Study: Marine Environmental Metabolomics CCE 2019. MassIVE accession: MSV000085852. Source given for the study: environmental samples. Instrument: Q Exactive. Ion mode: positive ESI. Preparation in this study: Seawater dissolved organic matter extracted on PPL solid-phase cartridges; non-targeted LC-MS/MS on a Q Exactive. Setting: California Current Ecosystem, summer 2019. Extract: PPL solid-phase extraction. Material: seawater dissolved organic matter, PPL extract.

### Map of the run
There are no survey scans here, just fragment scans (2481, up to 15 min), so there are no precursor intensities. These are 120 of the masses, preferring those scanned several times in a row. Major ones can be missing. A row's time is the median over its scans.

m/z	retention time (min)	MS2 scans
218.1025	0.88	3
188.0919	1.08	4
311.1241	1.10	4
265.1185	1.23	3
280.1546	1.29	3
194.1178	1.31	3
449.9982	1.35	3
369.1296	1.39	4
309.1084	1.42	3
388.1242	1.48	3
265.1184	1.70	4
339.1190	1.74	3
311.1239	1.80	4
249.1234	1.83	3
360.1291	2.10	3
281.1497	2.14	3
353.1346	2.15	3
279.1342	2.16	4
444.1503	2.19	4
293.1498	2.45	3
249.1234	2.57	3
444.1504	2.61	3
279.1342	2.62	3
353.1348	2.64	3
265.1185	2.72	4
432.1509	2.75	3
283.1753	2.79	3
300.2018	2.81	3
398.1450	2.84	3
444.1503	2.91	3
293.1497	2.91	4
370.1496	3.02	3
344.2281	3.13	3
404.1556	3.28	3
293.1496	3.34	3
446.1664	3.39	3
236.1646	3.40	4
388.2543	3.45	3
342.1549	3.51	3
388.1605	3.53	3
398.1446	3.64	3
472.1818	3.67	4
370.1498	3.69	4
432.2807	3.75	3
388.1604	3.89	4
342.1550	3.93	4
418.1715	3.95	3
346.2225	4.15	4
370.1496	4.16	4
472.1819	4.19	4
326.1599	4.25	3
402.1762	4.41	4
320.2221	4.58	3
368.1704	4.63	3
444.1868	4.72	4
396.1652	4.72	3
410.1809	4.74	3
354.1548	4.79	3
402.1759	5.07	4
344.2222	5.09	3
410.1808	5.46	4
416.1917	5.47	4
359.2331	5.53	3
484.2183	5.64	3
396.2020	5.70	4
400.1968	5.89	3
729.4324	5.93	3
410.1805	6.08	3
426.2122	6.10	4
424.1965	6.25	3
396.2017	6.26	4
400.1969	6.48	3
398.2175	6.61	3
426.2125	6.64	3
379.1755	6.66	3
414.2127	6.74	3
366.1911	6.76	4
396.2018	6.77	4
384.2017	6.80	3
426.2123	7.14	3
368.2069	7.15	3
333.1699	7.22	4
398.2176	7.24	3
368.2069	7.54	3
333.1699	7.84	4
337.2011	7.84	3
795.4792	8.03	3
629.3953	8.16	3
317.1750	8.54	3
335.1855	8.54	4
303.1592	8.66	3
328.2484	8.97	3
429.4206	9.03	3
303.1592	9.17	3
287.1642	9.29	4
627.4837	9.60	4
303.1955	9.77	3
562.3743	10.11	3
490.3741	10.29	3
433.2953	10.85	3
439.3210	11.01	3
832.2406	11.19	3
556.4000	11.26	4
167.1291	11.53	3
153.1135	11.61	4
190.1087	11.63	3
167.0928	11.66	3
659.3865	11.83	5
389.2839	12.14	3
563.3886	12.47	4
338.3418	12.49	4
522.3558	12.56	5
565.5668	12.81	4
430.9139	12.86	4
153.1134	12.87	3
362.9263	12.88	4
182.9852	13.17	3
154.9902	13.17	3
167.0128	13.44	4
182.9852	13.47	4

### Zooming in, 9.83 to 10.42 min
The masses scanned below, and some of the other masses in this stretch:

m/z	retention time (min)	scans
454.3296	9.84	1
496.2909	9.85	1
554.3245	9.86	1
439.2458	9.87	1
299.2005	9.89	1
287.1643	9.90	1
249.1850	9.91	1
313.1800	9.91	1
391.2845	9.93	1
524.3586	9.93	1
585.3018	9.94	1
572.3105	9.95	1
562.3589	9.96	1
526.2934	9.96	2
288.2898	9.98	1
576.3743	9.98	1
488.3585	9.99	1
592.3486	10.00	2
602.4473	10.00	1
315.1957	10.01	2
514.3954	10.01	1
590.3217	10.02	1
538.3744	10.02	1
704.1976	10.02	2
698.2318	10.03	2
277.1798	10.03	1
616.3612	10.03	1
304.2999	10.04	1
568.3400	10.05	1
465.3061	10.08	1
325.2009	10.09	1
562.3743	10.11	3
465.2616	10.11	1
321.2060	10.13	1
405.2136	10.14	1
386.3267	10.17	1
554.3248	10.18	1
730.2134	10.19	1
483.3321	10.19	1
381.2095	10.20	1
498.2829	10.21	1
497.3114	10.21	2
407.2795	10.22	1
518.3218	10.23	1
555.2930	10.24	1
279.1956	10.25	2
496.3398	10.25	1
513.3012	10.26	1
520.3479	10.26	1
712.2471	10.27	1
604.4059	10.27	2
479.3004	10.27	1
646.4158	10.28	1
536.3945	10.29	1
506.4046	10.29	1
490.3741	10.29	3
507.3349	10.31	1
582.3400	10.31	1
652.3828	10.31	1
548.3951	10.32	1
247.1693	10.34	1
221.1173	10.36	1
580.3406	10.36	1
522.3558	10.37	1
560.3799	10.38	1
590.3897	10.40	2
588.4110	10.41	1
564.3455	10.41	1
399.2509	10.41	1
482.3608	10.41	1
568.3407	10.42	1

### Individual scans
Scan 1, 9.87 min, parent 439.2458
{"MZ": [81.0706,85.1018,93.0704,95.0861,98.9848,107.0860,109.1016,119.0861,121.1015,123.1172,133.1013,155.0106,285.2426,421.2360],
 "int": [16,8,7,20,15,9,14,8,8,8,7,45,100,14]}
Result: Probably LPG 14:0, C20H41O9P, as [M+H-H2O]+.
Annotated peaks: 421.2360 = C20H38O7P+ | 285.2426 = C17H33O3+ | 155.0106 = C3H8O5P+ | 123.1172 = C9H15+ | 121.1015 = C9H13+ | 119.0861 = C9H11+ | 109.1016 = C8H13+ | 107.0860 = C8H11+ | 98.9848 = H4O4P+ | 95.0861 = C7H11+ | 93.0704 = C7H9+ | 85.1018 = C6H13+ | 81.0706 = C6H9+

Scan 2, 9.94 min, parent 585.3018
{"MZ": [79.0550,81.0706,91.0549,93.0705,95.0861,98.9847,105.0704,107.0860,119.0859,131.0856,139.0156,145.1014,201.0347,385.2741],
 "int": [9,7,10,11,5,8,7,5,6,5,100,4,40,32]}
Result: Ion formula probably C29H47NO9P+. What was isolated is the M+1 isotope of that ion.

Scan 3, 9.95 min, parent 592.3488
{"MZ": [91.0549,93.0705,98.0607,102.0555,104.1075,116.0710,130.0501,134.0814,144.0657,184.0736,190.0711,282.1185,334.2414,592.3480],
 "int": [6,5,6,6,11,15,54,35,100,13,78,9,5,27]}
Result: Ion formula probably C32H50NO9+. A better scan would help confirm this.
Annotated peaks: 592.3480 = C32H50NO9+ precursor | 190.0711 = C7H12NO5+ | 144.0657 = C6H10NO3+ | 134.0814 = C5H12NO3+ | 130.0501 = C5H8NO3+ | 116.0710 = C5H10NO2+ | 104.1075 = C5H14NO+ | 102.0555 = C4H8NO2+ | 98.0607 = C5H8NO+ | 93.0705 = C7H9+ | 91.0549 = C7H7+

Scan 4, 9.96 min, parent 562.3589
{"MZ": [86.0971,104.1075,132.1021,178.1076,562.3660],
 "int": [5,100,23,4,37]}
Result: Ion formula probably C28H52NO10+. This ion alone may not settle the call.
Annotated peaks: 562.3660 = C28H52NO10+ precursor | 132.1021 = C6H14NO2+ | 104.1075 = C5H14NO+ | 86.0971 = C5H12N+

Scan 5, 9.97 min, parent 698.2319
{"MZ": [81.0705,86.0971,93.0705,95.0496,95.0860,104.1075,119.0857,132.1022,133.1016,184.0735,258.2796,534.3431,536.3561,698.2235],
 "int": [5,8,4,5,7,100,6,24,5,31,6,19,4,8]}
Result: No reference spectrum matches. Candidate ion formulas, none certain: C35H37N3NaO11+, score 0.68. The first would be C35H37N3O11 as [M+Na]+. If C35H37N3NaO11+: assigned ions: 132.1022 C6H14NO2+, 119.0857 C9H11+, 104.1075 C5H14NO+, 95.0860 C7H11+, 95.0496 C6H7O+, 93.0705 C7H9+, 86.0971 C5H12N+, 81.0705 C6H9+.

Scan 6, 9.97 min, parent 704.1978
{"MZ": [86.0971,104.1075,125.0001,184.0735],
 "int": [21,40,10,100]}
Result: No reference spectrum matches. Formula: undetermined. Fragments with one fitting formula: 104.1075 C5H14NO+, 86.0971 C5H12N+.

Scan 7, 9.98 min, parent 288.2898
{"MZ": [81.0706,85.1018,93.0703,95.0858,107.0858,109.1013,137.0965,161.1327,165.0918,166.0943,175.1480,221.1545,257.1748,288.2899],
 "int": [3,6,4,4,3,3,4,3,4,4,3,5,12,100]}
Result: Ion formula probably C17H38NO2+.

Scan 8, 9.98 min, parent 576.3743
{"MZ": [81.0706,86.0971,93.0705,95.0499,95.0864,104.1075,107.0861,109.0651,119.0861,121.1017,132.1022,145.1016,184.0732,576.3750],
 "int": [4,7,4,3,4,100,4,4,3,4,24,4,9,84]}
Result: Ion formula probably C29H54NO10+. This spectrum alone may not be enough to confirm it.
Annotated peaks: 576.3750 = C29H54NO10+ precursor | 109.0651 = C7H9O+ | 107.0861 = C8H11+ | 95.0864 = C7H11+ | 81.0706 = C6H9+

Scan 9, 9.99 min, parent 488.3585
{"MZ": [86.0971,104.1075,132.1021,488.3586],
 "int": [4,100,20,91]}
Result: [M+H]+ of C26H49NO7; probably CCCCCCC=CCCCCCCCC(=O)OCC(O)COC(OCC[N+](C)(C)C)C(=O)[O-] or a near isomer.
Annotated peaks: 488.3586 = C26H50NO7+ precursor | 132.1021 = C6H14NO2+ | 104.1075 = C5H14NO+

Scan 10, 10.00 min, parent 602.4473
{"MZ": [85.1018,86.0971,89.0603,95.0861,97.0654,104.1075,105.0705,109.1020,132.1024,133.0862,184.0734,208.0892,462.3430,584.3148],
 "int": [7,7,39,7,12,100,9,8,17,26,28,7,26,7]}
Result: The ion is C29H64NO11+. A better scan would help confirm this.
Annotated peaks: 109.1020 = C8H13+ | 105.0705 = C8H9+ | 97.0654 = C6H9O+ | 95.0861 = C7H11+ | 89.0603 = C4H9O2+ | 85.1018 = C6H13+

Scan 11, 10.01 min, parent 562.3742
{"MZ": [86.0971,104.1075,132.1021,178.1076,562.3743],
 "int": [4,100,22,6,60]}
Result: Tentatively LDGCC 22:6, CCC=CCC=CCC=CCC=CCC=CCC=CCCC(=O)OCC(O)COC(OCC[N+](C)(C)C)C(=O)[O-] or a related isomer (C32H51NO7, [M+H]+). Likely class: Glycerolipids.
Annotated peaks: 562.3743 = C32H52NO7+ precursor | 178.1076 = C7H16NO4+ | 132.1021 = C6H14NO2+ | 104.1075 = C5H14NO+ | 86.0971 = C5H12N+

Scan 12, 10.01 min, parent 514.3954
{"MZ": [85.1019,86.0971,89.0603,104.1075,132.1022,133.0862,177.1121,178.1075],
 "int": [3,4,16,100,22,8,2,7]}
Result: The ion is C25H56NO9+. A better scan would help confirm this.
Annotated peaks: 178.1075 = C7H16NO4+ | 89.0603 = C4H9O2+

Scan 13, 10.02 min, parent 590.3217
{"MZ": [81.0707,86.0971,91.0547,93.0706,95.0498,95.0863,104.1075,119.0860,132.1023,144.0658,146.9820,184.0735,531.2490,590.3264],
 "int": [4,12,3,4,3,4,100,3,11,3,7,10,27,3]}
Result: A weak lead: LPC 22:6, C30H50NO7P, [M+Na]+.
Annotated peaks: 590.3264 = C30H50NNaO7P+ precursor | 531.2490 = C27H41NaO7P+ | 146.9820 = C2H5NaO4P+ | 132.1023 = C6H14NO2+ | 104.1075 = C5H14NO+ | 86.0971 = C5H12N+

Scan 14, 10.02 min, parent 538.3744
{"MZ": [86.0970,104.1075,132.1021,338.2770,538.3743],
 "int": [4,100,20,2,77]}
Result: [M+H]+ of C30H51NO7; probably LDGCC 20:4, CCC=CCC=CCC=CCC=CCCCCCCC(=O)OCC(O)COC(OCC[N+](C)(C)C)C(=O)[O-] or a near isomer. A better scan would help confirm this.
Annotated peaks: 538.3743 = C30H52NO7+ precursor | 132.1021 = C6H14NO2+ | 104.1075 = C5H14NO+
Ranked candidates for C30H51NO7 [M+H]+: LDGCC 20:4, CCC=CCC=CCC=CCC=CCCCCCCC(=O)OCC(O)COC(OCC[N+](C)(C)C)C(=O)[O-], p=26% | not listed, p=74%

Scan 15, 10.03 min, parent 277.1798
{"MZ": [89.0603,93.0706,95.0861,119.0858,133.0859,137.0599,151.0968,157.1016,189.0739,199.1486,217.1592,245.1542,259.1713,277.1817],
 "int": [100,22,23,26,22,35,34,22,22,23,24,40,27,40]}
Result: Ion C17H25O3+, likely [M+H]+ of C17H24O3; structure open.
Annotated peaks: 277.1817 = C17H25O3+ precursor | 259.1713 = C17H23O2+ | 245.1542 = C16H21O2+ | 217.1592 = C15H21O+ | 199.1486 = C15H19+ | 157.1016 = C12H13+ | 137.0599 = C8H9O2+ | 119.0858 = C9H11+ | 95.0861 = C7H11+ | 93.0706 = C7H9+

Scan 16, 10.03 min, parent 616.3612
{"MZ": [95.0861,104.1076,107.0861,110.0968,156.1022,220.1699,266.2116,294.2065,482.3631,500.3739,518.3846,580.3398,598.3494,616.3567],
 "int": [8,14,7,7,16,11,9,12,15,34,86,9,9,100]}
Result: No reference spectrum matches. Formula: undetermined. Fragments with one fitting formula: 156.1022 C8H14NO2+, 110.0968 C7H12N+, 107.0861 C8H11+, 104.1076 C5H14NO+, 95.0861 C7H11+.

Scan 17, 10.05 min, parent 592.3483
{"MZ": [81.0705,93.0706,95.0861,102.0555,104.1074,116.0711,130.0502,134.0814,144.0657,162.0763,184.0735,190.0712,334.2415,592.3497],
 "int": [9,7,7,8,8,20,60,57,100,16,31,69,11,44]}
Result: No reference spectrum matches. Candidate ion formulas, none certain: C32H50NO9+, score 0.86. If C32H50NO9+: fragment formulas: 190.0712 C7H12NO5+, 162.0763 C6H12NO4+, 95.0861 C7H11+, 93.0706 C7H9+, 81.0705 C6H9+.

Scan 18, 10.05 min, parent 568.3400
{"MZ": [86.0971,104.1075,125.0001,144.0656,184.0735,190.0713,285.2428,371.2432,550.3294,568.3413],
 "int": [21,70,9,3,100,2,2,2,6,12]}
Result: Elutes with scan 13, and together they fit one molecule, C30H50NO7P, as [M+Na]+ there and [M+H]+ here. Fragments are those of a lysophosphatidylcholine. Mass fits LPC 22:6, C30H50NO7P, as [M+H]+. The chain is known only by its carbons and double bonds.
Annotated peaks: 568.3413 = C30H51NO7P+ precursor | 184.0735 = C5H15NO4P+ | 125.0001 = C2H6O4P+ | 104.1075 = C5H14NO+ | 86.0971 = C5H12N+

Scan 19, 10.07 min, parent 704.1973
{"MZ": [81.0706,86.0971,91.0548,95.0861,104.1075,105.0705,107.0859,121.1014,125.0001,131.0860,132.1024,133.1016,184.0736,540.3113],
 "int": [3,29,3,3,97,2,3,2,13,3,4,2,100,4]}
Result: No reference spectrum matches. Candidate ion formulas, none certain: C36H34NO14+, score 0.49. Fragments with one fitting formula: 104.1075 C5H14NO+, 86.0971 C5H12N+.

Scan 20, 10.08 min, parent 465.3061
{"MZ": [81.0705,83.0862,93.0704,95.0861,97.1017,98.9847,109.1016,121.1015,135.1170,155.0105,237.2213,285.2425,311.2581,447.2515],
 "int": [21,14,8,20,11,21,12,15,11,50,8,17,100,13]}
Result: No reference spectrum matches. Formula: undetermined. Fragments with one fitting formula: 135.1170 C10H15+, 121.1015 C9H13+, 109.1016 C8H13+, 97.1017 C7H13+, 95.0861 C7H11+, 93.0704 C7H9+, 83.0862 C6H11+, 81.0705 C6H9+.

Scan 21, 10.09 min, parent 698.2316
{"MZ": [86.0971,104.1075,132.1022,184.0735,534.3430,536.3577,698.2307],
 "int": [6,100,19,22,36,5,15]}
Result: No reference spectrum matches. Formula: undetermined. Fragments with one fitting formula: 132.1022 C6H14NO2+, 104.1075 C5H14NO+, 86.0971 C5H12N+.

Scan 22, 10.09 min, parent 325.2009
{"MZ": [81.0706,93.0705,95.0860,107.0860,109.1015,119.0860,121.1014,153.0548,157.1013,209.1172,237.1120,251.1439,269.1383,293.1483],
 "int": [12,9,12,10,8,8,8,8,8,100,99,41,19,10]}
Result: Ion C18H29O5+, likely [M+H]+ of C18H28O5; structure open.

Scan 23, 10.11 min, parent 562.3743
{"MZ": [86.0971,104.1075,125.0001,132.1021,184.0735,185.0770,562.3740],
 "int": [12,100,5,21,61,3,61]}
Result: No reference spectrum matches. Formula: undetermined. Fragments with one fitting formula: 132.1021 C6H14NO2+, 104.1075 C5H14NO+, 86.0971 C5H12N+.

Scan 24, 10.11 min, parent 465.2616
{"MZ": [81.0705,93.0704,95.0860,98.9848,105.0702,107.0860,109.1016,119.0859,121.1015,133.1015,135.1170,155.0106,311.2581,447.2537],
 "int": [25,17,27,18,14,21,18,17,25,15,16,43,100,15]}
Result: Ion formula probably C22H42O8P+. A better scan would help confirm this.
Annotated peaks: 447.2537 = C22H40O7P+ | 155.0106 = C3H8O5P+ | 135.1170 = C10H15+ | 121.1015 = C9H13+ | 119.0859 = C9H11+ | 109.1016 = C8H13+ | 107.0860 = C8H11+ | 105.0702 = C8H9+ | 98.9848 = H4O4P+ | 95.0860 = C7H11+ | 93.0704 = C7H9+ | 81.0705 = C6H9+

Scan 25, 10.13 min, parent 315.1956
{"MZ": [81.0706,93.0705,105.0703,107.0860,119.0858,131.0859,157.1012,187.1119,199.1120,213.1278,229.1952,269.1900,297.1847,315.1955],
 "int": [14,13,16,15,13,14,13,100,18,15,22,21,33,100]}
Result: Tentatively CC(C)c1ccc2c(c1)C(=O)CC1C(C)(C(=O)O)CCCC21C or a related isomer (C20H26O3, [M+H]+). Likely class: Prenol lipids.
Annotated peaks: 315.1955 = C20H27O3+ precursor | 229.1952 = C17H25+ | 213.1278 = C15H17O+ | 199.1120 = C14H15O+ | 187.1119 = C13H15O+ | 157.1012 = C12H13+ | 131.0859 = C10H11+ | 119.0858 = C9H11+ | 107.0860 = C8H11+ | 105.0703 = C8H9+ | 93.0705 = C7H9+ | 81.0706 = C6H9+
Ranked candidates for C20H26O3 [M+H]+: CC(C)c1ccc2c(c1)C(=O)CC1C(C)(C(=O)O)CCCC21C, p=15% | not listed, p=85%

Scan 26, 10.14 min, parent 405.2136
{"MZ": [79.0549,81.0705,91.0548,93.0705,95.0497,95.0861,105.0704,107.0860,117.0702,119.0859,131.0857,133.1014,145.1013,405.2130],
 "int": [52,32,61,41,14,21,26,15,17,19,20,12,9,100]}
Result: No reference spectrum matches. Candidate ion formulas, none certain: C20H29N4O5+, score 0.46. Fragments with one fitting formula: 131.0857 C10H11+, 119.0859 C9H11+, 117.0702 C9H9+, 107.0860 C8H11+, 105.0704 C8H9+, 95.0861 C7H11+, 95.0497 C6H7O+, 93.0705 C7H9+, 91.0548 C7H7+, 81.0705 C6H9+, 79.0549 C6H7+.

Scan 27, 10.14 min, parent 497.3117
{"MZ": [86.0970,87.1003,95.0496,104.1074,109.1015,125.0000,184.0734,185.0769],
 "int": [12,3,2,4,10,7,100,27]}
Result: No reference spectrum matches. Formula: undetermined. Fragments with one fitting formula: 109.1015 C8H13+, 86.0970 C5H12N+.

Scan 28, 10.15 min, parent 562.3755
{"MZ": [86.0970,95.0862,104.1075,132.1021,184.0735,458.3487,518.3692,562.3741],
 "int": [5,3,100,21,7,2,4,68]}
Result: Tentatively LDGCC 22:6, CCC=CCC=CCC=CCC=CCC=CCC=CCCC(=O)OCC(O)COC(OCC[N+](C)(C)C)C(=O)[O-] or a related isomer (C32H51NO7, [M+H]+).
Annotated peaks: 562.3741 = C32H52NO7+ precursor | 132.1021 = C6H14NO2+ | 104.1075 = C5H14NO+ | 86.0970 = C5H12N+

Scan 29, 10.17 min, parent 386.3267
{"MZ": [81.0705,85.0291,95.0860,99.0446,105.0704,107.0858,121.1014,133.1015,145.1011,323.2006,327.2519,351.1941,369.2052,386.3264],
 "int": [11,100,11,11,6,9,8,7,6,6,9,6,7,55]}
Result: Ion formula probably C22H44NO4+.
Annotated peaks: 386.3264 = C22H44NO4+ precursor | 121.1014 = C9H13+ | 107.0858 = C8H11+ | 105.0704 = C8H9+ | 99.0446 = C5H7O2+ | 95.0860 = C7H11+ | 85.0291 = C4H5O2+ | 81.0705 = C6H9+

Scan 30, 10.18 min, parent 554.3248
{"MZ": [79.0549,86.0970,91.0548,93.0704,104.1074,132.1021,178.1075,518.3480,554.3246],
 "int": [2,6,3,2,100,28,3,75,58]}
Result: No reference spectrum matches. Formula: undetermined. Fragments with one fitting formula: 132.1021 C6H14NO2+, 104.1074 C5H14NO+, 86.0970 C5H12N+.

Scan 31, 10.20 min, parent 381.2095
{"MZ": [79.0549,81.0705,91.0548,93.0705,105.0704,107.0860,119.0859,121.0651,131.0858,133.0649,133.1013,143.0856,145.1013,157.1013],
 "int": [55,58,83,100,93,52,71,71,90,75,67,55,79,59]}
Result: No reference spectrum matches. Candidate ion formulas, none certain: C22H26FN4O+, score 0.67; C21H33O4S+, score 0.33. The first would be C22H25FN4O as [M+H]+. If C22H26FN4O+: assigned product ions: 157.1013 C12H13+, 143.0856 C11H11+, 133.0649 C9H9O+, 131.0858 C10H11+, 121.0651 C8H9O+, 119.0859 C9H11+, 107.0860 C8H11+, 105.0704 C8H9+, 81.0705 C6H9+.

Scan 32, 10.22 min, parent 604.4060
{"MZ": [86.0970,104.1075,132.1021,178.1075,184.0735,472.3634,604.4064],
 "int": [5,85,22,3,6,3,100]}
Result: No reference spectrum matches. Candidate ion formulas, none certain: C31H58NO10+, score 0.76. Fragments with one fitting formula: 132.1021 C6H14NO2+, 104.1075 C5H14NO+, 86.0970 C5H12N+.

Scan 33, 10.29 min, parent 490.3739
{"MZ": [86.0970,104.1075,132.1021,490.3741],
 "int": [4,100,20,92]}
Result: [M+H]+ of C26H51NO7; probably LDGCC 16:0, CCCCCCCCCCCCCCCC(=O)OCC(O)COC(OCC[N+](C)(C)C)C(=O)[O-] or a near isomer.
Annotated peaks: 490.3741 = C26H52NO7+ precursor | 132.1021 = C6H14NO2+ | 104.1075 = C5H14NO+

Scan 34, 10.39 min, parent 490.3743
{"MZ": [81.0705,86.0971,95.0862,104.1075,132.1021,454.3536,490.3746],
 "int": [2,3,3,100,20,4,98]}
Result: [M+H]+ of C26H51NO7; probably LDGCC 16:0, CCCCCCCCCCCCCCCC(=O)OCC(O)COC(OCC[N+](C)(C)C)C(=O)[O-] or a near isomer.
Annotated peaks: 490.3746 = C26H52NO7+ precursor | 132.1021 = C6H14NO2+ | 104.1075 = C5H14NO+

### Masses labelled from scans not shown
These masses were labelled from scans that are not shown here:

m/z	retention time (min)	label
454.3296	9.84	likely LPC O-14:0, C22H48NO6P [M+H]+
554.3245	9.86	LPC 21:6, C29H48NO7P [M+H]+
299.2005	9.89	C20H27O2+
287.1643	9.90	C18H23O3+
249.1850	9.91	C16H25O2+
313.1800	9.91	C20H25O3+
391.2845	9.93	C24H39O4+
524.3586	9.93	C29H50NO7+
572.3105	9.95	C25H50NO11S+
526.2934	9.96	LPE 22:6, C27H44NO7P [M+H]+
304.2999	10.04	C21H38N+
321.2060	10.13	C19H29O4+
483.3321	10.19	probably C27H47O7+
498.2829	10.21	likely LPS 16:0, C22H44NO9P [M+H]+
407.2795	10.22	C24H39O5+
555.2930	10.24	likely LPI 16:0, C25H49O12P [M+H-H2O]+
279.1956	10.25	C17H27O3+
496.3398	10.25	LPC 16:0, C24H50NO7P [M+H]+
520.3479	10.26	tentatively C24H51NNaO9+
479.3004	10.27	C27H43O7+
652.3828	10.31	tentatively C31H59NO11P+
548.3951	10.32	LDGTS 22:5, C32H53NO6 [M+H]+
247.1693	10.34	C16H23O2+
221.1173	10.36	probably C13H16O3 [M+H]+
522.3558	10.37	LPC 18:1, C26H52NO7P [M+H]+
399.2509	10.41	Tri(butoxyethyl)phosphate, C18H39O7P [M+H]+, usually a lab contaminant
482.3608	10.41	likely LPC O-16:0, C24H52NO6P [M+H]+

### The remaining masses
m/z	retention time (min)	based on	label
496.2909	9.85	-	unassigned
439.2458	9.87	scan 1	likely LPG 14:0, C20H41O9P [M+H-H2O]+
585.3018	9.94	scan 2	perhaps an isotope peak of C29H47NO9P+
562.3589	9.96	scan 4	tentatively C28H52NO10+
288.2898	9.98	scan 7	tentatively C17H38NO2+
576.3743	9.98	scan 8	tentatively C29H54NO10+
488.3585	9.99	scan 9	likely CCCCCCC=CCCCCCCCC(=O)OCC(O)COC(OCC[N+](C)(C)C)C(=O)[O-] or an isomer, C26H49NO7 [M+H]+
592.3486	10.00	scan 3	tentatively C32H50NO9+
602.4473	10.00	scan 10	probably C29H64NO11+
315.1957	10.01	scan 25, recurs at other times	tentatively CC(C)c1ccc2c(c1)C(=O)CC1C(C)(C(=O)O)CCCC21C or an isomer, C20H26O3 [M+H]+ (perhaps background, or a peak's tail)
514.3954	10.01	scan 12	probably C25H56NO9+
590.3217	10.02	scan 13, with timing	probably [M+Na]+ of the molecule that gives 568.3400 (LPC 22:6)
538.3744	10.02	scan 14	likely LDGCC 20:4 or an isomer, C30H51NO7 [M+H]+
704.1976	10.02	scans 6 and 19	unassigned
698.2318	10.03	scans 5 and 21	unassigned
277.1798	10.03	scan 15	probably C17H24O3 [M+H]+
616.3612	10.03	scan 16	unassigned
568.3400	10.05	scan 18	LPC 22:6, C30H50NO7P [M+H]+
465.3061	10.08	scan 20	unassigned
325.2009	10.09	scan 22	probably C18H28O5 [M+H]+
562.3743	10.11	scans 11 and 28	tentatively LDGCC 22:6 or an isomer, C32H51NO7 [M+H]+
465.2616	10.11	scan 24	tentatively C22H42O8P+
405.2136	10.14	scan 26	unassigned
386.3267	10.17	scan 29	tentatively C22H44NO4+
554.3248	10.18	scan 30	unassigned
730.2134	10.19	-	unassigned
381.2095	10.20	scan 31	unassigned
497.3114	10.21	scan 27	unassigned
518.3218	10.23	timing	probably [M+Na]+ of the molecule that gives 496.3398 (LPC 16:0)
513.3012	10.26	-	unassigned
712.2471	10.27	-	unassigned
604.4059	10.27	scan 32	unassigned
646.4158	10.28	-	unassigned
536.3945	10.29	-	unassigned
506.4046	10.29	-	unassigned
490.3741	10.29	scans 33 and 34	likely LDGCC 16:0 or an isomer, C26H51NO7 [M+H]+
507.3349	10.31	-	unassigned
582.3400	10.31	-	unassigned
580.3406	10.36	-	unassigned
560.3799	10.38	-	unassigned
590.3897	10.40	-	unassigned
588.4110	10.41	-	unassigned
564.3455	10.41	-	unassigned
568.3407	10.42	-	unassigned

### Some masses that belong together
- At 10.05 min, 2 masses probably come from one molecule, LPC 22:6 (C30H50NO7P): 568.3400 [M+H]+ and 590.3217 [M+Na]+.
- At 10.25 min, 2 masses probably come from one molecule, LPC 16:0 (C24H50NO7P): 496.3398 [M+H]+ and 518.3218 [M+Na]+.